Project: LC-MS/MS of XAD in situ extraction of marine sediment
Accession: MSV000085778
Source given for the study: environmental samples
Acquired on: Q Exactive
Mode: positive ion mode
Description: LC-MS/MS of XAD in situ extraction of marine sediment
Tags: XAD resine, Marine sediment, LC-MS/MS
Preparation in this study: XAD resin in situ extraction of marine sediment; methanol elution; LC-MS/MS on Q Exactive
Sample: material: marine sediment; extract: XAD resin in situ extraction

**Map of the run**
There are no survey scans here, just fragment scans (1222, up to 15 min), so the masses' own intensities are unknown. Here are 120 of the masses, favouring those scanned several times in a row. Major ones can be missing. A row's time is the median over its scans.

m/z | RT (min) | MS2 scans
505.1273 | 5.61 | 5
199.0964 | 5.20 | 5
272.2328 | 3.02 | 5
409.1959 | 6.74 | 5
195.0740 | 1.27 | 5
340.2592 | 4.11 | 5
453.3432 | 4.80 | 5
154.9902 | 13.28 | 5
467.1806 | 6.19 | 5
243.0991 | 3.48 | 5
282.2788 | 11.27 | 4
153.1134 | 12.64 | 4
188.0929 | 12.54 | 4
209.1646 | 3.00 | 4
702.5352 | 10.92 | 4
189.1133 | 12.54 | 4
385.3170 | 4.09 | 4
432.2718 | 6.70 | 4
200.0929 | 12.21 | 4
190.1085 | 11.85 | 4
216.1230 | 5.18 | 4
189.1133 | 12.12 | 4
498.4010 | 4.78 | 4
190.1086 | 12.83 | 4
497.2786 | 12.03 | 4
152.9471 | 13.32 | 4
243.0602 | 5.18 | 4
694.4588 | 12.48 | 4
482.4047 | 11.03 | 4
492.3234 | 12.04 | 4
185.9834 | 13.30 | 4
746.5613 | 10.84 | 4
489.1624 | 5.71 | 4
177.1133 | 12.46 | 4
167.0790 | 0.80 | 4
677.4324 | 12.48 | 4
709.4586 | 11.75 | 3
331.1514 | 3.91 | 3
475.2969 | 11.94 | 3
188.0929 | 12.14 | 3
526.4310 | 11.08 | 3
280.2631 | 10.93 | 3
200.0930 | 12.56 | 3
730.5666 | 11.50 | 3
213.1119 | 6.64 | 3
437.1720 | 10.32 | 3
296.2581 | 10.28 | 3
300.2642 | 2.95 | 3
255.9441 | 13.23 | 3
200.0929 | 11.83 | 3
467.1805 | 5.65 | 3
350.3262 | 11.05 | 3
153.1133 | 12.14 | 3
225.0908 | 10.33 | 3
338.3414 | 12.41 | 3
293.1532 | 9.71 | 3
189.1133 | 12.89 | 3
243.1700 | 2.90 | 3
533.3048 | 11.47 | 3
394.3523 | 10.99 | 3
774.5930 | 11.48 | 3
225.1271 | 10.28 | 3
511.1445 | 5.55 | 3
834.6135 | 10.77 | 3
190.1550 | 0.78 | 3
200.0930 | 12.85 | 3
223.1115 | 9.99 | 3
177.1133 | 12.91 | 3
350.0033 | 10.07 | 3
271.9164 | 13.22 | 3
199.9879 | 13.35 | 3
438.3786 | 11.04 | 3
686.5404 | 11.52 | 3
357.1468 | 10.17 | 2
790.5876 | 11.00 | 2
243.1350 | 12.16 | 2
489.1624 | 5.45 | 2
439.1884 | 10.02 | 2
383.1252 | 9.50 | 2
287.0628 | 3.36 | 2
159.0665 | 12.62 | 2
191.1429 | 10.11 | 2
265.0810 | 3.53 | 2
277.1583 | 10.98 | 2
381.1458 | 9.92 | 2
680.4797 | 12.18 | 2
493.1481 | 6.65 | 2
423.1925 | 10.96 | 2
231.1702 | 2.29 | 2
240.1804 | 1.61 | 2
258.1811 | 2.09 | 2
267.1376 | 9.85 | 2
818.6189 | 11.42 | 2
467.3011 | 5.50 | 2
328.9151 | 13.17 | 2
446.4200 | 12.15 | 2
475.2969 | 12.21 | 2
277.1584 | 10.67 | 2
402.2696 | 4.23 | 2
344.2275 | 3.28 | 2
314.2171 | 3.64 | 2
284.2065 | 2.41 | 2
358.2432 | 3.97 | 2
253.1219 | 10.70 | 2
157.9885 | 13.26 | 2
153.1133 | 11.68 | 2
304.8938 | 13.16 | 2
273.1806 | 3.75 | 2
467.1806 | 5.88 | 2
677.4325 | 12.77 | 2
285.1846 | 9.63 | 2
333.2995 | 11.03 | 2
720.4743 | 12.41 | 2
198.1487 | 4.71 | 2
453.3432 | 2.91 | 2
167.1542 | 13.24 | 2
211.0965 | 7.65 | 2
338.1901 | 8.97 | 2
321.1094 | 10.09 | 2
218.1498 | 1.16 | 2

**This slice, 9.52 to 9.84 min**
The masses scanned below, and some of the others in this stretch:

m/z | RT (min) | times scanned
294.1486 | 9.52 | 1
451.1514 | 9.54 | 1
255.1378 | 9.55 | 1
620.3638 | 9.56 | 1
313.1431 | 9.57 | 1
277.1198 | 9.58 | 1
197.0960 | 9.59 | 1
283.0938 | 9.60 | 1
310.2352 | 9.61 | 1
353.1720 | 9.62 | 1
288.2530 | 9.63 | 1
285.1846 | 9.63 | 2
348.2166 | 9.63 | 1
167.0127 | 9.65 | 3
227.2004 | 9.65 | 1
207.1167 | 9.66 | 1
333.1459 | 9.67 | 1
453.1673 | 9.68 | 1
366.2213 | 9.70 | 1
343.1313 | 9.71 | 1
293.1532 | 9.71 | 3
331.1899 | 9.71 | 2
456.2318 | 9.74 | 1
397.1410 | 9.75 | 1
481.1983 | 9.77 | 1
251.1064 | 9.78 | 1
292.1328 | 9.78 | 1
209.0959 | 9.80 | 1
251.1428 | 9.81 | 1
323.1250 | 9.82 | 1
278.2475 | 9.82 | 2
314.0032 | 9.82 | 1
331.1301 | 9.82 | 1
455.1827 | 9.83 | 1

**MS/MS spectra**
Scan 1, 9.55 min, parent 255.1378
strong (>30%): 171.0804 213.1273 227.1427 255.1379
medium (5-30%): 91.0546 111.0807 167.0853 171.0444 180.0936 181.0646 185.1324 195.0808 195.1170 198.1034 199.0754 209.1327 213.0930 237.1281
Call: Composition C17H19O2+; not identified further. Estimated probability 0.99.
Fragment ions:
- 255.1379 = precursor
- 237.1281 = C17H17O+ (loss of H2O)
- 213.1273 = C15H17O+ (loss of C2H2O)
- 209.1327 = C16H17+ (loss of CH2O2)
- 199.0754 = C13H11O2+ (loss of C4H8)
- 195.1170 = C15H15+ (loss of C2H4O2)
- 195.0808 = C14H11O+ (loss of C3H8O)
- 185.1324 = C14H17+ (loss of C3H2O2)
- 181.0646 = C13H9O+ (loss of C4H10O)
- 180.0936 = C14H12+•
- 171.0804 = C12H11O+ (loss of C5H8O)
- 171.0444 = C11H7O2+ (loss of C6H12)
- 167.0853 = C13H11+ (loss of C4H8O2)
- 111.0807 = C7H11O+ (loss of C10H8O)
- 91.0546 = C7H7+ (loss of C10H12O2)

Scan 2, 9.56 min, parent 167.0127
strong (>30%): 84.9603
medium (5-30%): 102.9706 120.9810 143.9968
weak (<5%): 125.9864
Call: Reads as inorganic or metal-containing ion. Estimated probability 0.80.

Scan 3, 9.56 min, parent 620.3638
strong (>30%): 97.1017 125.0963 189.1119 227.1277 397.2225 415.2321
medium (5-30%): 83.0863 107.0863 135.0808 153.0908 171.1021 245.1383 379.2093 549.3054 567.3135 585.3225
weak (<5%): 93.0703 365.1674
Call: Ion formula probably C30H54NO12+.
Fragment ions:
- 397.2225 = C21H33O7+
- 245.1383 = C12H21O5+
- 227.1277 = C12H19O4+
- 189.1119 = C9H17O4+
- 171.1021 = C9H15O3+
- 153.0908 = C9H13O2+
- 135.0808 = C9H11O+
- 125.0963 = C8H13O+
- 107.0863 = C8H11+
- 97.1017 = C7H13+
- 93.0703 = C7H9+
- 83.0863 = C6H11+

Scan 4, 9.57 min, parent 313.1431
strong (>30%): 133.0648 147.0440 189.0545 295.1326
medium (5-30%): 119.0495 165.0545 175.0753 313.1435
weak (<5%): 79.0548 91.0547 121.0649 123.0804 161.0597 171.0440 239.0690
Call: Ion C19H21O4+, likely [M+H]+ of C19H20O4; structure open. Estimated probability 0.79. Likely class: Linear 1,3-diarylpropanoids.
Fragment ions:
- 313.1435 = precursor
- 189.0545 = C11H9O3+ (loss of C8H12O)
- 175.0753 = C11H11O2+ (loss of C8H10O2)
- 171.0440 = C11H7O2+ (loss of C8H14O2)
- 165.0545 = C9H9O3+ (loss of C10H12O)
- 147.0440 = C9H7O2+ (loss of C10H14O2)
- 133.0648 = C9H9O+ (loss of C10H12O3)
- 121.0649 = C8H9O+ (loss of C11H12O3)
- 119.0495 = C8H7O+ (loss of C11H14O3)
- 91.0547 = C7H7+

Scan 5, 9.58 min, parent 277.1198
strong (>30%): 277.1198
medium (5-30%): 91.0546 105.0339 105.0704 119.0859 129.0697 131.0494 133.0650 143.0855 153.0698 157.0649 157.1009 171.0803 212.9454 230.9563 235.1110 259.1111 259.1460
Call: Composition C17H18NaO2+; not identified further. This ion alone may not settle the call. Estimated probability 0.97.
Fragment ions:
- 277.1198 = precursor
- 235.1110 = C15H16NaO+ (loss of C2H2O)
- 171.0803 = C12H11O+ (loss of C5H7NaO)
- 157.1009 = C12H13+ (loss of C5H5NaO2)
- 157.0649 = C11H9O+ (loss of C6H9NaO)
- 153.0698 = C12H9+ (loss of C5H9NaO2)
- 143.0855 = C11H11+ (loss of C6H7NaO2)
- 133.0650 = C9H9O+ (loss of C8H9NaO)
- 131.0494 = C9H7O+ (loss of C8H11NaO)
- 129.0697 = C10H9+ (loss of C7H9NaO2)
- 119.0859 = C9H11+ (loss of C8H7NaO2)
- 105.0704 = C8H9+ (loss of C9H9NaO2)
- 105.0339 = C7H5O+ (loss of C10H13NaO)
- 91.0546 = C7H7+ (loss of C10H11NaO2)

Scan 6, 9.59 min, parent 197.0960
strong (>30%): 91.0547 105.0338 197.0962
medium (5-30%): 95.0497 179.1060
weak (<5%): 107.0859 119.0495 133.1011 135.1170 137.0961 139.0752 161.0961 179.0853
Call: Composition C14H13O+; not identified further. Estimated probability 1.00.
Fragment ions:
- 197.0962 = precursor
- 105.0338 = C7H5O+ (loss of C7H8)
- 95.0497 = C6H7O+ (loss of C8H6)
- 91.0547 = C7H7+ (loss of C7H6O)

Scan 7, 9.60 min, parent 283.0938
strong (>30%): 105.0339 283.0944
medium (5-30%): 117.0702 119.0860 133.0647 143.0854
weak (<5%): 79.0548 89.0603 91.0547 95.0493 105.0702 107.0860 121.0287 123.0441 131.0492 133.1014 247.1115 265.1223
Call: Candidate ion formulas, none certain: C10H20O7P+ 0.45; C15H16NaO4+ 0.10. Small ions: 119.0860 C9H11+, 117.0702 C9H9+.

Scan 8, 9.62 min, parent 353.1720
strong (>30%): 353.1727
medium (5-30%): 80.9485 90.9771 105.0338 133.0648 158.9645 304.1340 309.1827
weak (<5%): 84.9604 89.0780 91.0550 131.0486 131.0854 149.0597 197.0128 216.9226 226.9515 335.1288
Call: Composition C20H26NaO4+; not identified further. This ion alone may not settle the call.

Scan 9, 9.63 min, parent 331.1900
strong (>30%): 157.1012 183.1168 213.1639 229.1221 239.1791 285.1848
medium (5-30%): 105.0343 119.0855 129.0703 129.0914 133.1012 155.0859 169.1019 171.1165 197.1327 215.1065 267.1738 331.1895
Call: Ion C20H27O4+, likely [M+H]+ of C20H26O4; structure open. Estimated probability 0.85.
Fragment ions:
- 331.1895 = precursor
- 285.1848 = C19H25O2+ (loss of CH2O2)
- 229.1221 = C15H17O2+ (loss of C5H10O2)
- 215.1065 = C14H15O2+ (loss of C6H12O2)
- 213.1639 = C16H21+ (loss of C4H6O4)
- 197.1327 = C15H17+ (loss of C5H10O4)
- 183.1168 = C14H15+ (loss of C6H12O4)
- 171.1165 = C13H15+ (loss of C7H12O4)
- 169.1019 = C13H13+ (loss of C7H14O4)
- 157.1012 = C12H13+ (loss of C8H14O4)
- 155.0859 = C12H11+ (loss of C8H16O4)
- 133.1012 = C10H13+ (loss of C10H14O4)
- 129.0914 = C7H13O2+
- 129.0703 = C10H9+
- 119.0855 = C9H11+
- 105.0343 = C7H5O+

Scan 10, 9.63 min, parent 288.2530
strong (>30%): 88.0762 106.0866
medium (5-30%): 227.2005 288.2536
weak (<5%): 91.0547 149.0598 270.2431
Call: [M+H]+ of C16H33NO3: Lauryl diethanolamide, CCCCCCCCCCCC(=O)N(CCO)CCO, or an isomer much like it. Estimated probability 0.99. Likely class: Fatty Acyls.
Fragment ions:
- 288.2536 = precursor
- 227.2005 = C14H27O2+ (loss of C2H7NO)
- 106.0866 = C4H12NO2+ (loss of C12H22O)
- 91.0547 = C7H7+
- 88.0762 = C4H10NO+
Chance of each structure for C16H33NO3 [M+H]+:
- Lauryl diethanolamide, CCCCCCCCCCCC(=O)N(CCO)CCO: 0.16
- something else: 0.84

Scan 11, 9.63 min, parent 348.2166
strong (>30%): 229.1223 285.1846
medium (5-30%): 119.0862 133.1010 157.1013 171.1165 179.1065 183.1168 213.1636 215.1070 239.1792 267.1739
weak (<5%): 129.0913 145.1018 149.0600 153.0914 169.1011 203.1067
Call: Appears at about the same time as scan 9, and the two masses fit one molecule, C20H26O4, as [M+H]+ there and [M+NH4]+ here. So this ion is probably C20H30NO4+.
Fragment ions:
- 239.1792 = C18H23+ (loss of C2H7NO4)
- 229.1223 = C15H17O2+ (loss of C5H13NO2)
- 215.1070 = C14H15O2+ (loss of C6H15NO2)
- 213.1636 = C16H21+ (loss of C4H9NO4)
- 203.1067 = C13H15O2+ (loss of C7H15NO2)
- 183.1168 = C14H15+ (loss of C6H15NO4)
- 179.1065 = C11H15O2+ (loss of C9H15NO2)
- 171.1165 = C13H15+ (loss of C7H15NO4)
- 157.1013 = C12H13+ (loss of C8H17NO4)
- 145.1018 = C11H13+
- 133.1010 = C10H13+
- 129.0913 = C7H13O2+
- 119.0862 = C9H11+
Chance of each structure for C20H26O4 [M+NH4]+:
- CC(C(=O)O)c1ccc2c(c1)CCC1C(C)(C(=O)O)CCCC21C: 0.13
- CC(C(=O)O)c1ccc2c(c1)CCC1C(C)(OC=O)CCCC21C (in silico): 0.05
- something else: 0.82

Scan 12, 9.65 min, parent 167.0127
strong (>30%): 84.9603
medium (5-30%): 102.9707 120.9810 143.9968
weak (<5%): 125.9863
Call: Reads as inorganic or metal-containing ion. Estimated probability 0.80.

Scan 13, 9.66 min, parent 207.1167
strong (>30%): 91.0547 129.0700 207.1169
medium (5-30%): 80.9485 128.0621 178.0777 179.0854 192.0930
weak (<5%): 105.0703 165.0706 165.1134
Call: Composition C16H15+; not identified further. Estimated probability 1.00.
Fragment ions:
- 207.1169 = precursor
- 179.0854 = C14H11+ (loss of C2H4)
- 178.0777 = C14H10+•
- 129.0700 = C10H9+ (loss of C6H6)
- 91.0547 = C7H7+ (loss of C9H8)

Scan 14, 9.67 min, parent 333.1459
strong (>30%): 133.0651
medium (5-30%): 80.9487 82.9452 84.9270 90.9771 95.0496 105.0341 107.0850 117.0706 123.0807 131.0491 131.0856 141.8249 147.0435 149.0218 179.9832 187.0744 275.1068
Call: Candidate ion formulas, none certain: C20H22NaO3+ 0.16. Small ions: 131.0856 C10H11+, 131.0491 C9H7O+, 123.0807 C8H11O+, 117.0706 C9H9+, 95.0496 C6H7O+.

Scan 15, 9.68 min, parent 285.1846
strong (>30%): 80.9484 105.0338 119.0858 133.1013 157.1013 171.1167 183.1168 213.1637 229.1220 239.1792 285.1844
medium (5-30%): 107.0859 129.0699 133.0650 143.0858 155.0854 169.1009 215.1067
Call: Composition C19H25O2+; not identified further. Estimated probability 1.00.
Fragment ions:
- 285.1844 = precursor
- 239.1792 = C18H23+ (loss of CH2O2)
- 229.1220 = C15H17O2+ (loss of C4H8)
- 215.1067 = C14H15O2+ (loss of C5H10)
- 213.1637 = C16H21+ (loss of C3H4O2)
- 183.1168 = C14H15+ (loss of C5H10O2)
- 171.1167 = C13H15+ (loss of C6H10O2)
- 169.1009 = C13H13+ (loss of C6H12O2)
- 157.1013 = C12H13+ (loss of C7H12O2)
- 155.0854 = C12H11+ (loss of C7H14O2)
- 143.0858 = C11H11+ (loss of C8H14O2)
- 133.1013 = C10H13+ (loss of C9H12O2)
- 133.0650 = C9H9O+ (loss of C10H16O)
- 129.0699 = C10H9+ (loss of C9H16O2)
- 119.0858 = C9H11+ (loss of C10H14O2)
- 107.0859 = C8H11+ (loss of C11H14O2)
- 105.0338 = C7H5O+ (loss of C12H20O)

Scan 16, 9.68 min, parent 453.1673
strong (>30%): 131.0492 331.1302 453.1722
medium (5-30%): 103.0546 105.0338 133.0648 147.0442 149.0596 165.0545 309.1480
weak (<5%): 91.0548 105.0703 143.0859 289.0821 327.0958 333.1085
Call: Small ions: 133.0648 C9H9O+, 131.0492 C9H7O+, 103.0546 C8H7+.

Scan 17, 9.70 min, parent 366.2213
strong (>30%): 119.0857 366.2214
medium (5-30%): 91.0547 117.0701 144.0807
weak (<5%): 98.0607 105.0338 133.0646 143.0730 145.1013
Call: Ion formula probably C27H28N+. Estimated probability 0.52.
Fragment ions:
- 366.2214 = precursor
- 145.1013 = C11H13+
- 144.0807 = C10H10N+
- 143.0730 = C10H9N+•
- 119.0857 = C9H11+
- 117.0701 = C9H9+
- 91.0547 = C7H7+

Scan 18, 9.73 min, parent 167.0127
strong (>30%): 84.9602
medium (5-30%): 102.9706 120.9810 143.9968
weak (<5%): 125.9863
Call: Reads as inorganic or metal-containing ion. Estimated probability 0.80.

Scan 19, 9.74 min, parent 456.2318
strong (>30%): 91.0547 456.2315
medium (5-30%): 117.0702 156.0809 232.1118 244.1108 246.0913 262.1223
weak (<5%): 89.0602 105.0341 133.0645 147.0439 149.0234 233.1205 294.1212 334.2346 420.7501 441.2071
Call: Small ions: 156.0809 C11H10N+, 149.0234 C8H5O3+, 117.0702 C9H9+, 91.0547 C7H7+. Possible markers: 91.0547 (benzyl or tropylium).

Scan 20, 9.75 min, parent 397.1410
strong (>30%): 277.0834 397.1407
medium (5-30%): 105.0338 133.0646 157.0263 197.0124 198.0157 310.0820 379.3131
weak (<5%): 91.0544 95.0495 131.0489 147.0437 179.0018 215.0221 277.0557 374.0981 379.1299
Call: Small ions: 95.0495 C6H7O+, 91.0544 C7H7+.

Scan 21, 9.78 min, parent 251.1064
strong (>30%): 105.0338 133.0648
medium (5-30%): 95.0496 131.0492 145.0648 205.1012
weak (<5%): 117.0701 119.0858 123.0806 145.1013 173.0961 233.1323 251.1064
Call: Composition C17H15O2+; not identified further. Estimated probability 0.99.
Fragment ions:
- 251.1064 = precursor
- 205.1012 = C16H13+ (loss of CH2O2)
- 145.0648 = C10H9O+ (loss of C7H6O)
- 133.0648 = C9H9O+ (loss of C8H6O)
- 131.0492 = C9H7O+ (loss of C8H8O)
- 105.0338 = C7H5O+ (loss of C10H10O)
- 95.0496 = C6H7O+ (loss of C11H8O)

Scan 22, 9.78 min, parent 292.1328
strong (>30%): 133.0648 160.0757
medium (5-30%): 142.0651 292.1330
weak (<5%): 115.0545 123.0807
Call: Composition C19H18NO2+; not identified further. Estimated probability 0.97.
Fragment ions:
- 292.1330 = precursor
- 160.0757 = C10H10NO+ (loss of C9H8O)
- 142.0651 = C10H8N+ (loss of C9H10O2)
- 133.0648 = C9H9O+ (loss of C10H9NO)
- 123.0807 = C8H11O+ (loss of C11H7NO)

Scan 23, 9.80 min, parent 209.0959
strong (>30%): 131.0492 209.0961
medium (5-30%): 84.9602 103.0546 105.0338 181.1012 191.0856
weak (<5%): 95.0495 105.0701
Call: Ion C15H13O+, likely [M+H]+ of C15H12O; structure open. Estimated probability 0.99.
Fragment ions:
- 209.0961 = precursor
- 191.0856 = C15H11+ (loss of H2O)
- 181.1012 = C14H13+ (loss of CO)
- 131.0492 = C9H7O+ (loss of C6H6)
- 105.0338 = C7H5O+ (loss of C8H8)
- 103.0546 = C8H7+ (loss of C7H6O)
Chance of each structure for C15H12O [M+H]+:
- Chalcone, O=C(C=Cc1ccccc1)c1ccccc1: 0.49
- something else: 0.51

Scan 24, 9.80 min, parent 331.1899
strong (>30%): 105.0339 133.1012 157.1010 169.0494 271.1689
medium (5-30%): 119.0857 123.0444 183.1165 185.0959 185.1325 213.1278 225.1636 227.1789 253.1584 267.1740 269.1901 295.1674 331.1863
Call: Composition C20H27O4+; not identified further. Estimated probability 0.99.
Fragment ions:
- 269.1901 = C19H25O+ (loss of CH2O3)
- 225.1636 = C17H21+ (loss of C3H6O4)
- 213.1278 = C15H17O+ (loss of C5H10O3)
- 185.1325 = C14H17+ (loss of C6H10O4)
- 185.0959 = C13H13O+ (loss of C7H14O3)
- 183.1165 = C14H15+ (loss of C6H12O4)
- 169.0494 = C8H9O4+ (loss of C12H18)
- 157.1010 = C12H13+ (loss of C8H14O4)
- 133.1012 = C10H13+ (loss of C10H14O4)
- 123.0444 = C7H7O2+
- 119.0857 = C9H11+
- 105.0339 = C7H5O+

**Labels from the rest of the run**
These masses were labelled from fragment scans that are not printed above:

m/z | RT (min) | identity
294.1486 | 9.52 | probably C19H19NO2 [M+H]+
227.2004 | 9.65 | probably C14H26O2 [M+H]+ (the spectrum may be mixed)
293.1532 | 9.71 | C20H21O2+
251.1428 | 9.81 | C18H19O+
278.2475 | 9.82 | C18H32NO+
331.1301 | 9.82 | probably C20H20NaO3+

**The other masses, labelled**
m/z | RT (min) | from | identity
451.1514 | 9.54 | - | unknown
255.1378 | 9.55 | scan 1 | C17H19O2+
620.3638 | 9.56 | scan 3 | tentatively C30H54NO12+
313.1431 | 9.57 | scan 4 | probably C19H20O4 [M+H]+
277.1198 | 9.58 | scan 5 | probably C17H18NaO2+
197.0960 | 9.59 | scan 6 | C14H13O+
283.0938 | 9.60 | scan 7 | unknown
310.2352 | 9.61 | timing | probably [M+Na]+ of the molecule that gives 288.2530 (Lauryl diethanolamide or an isomer), usually a lab contaminant
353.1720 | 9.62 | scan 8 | probably C20H26NaO4+
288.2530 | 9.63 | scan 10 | Lauryl diethanolamide or an isomer, C16H33NO3 [M+H]+, usually a lab contaminant
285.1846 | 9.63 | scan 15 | C19H25O2+
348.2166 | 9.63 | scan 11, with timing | probably [M+NH4]+ of the molecule that gives 331.1899 (C20H26O4)
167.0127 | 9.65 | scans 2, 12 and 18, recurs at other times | probably an inorganic or metal-containing ion (perhaps background, or a peak's tail)
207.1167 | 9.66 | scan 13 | C16H15+
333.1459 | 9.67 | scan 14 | unknown
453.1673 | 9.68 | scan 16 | unknown
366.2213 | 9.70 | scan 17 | tentatively C27H28N+
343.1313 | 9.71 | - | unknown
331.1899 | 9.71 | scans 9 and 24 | probably C20H26O4 [M+H]+
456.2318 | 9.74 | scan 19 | unknown
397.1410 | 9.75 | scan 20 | unknown
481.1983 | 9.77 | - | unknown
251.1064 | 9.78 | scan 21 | C17H15O2+
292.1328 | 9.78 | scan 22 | C19H18NO2+
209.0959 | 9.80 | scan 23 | probably C15H12O [M+H]+
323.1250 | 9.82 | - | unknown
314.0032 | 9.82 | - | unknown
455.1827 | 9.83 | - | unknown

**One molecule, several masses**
- At 9.63 min, 2 masses probably come from one molecule, Lauryl diethanolamide or an isomer (C16H33NO3), usually a lab contaminant: 288.2530 [M+H]+ and 310.2352 [M+Na]+.
- At 9.71 min, 2 masses probably come from one molecule, C20H26O4: 331.1899 [M+H]+ and 348.2166 [M+NH4]+.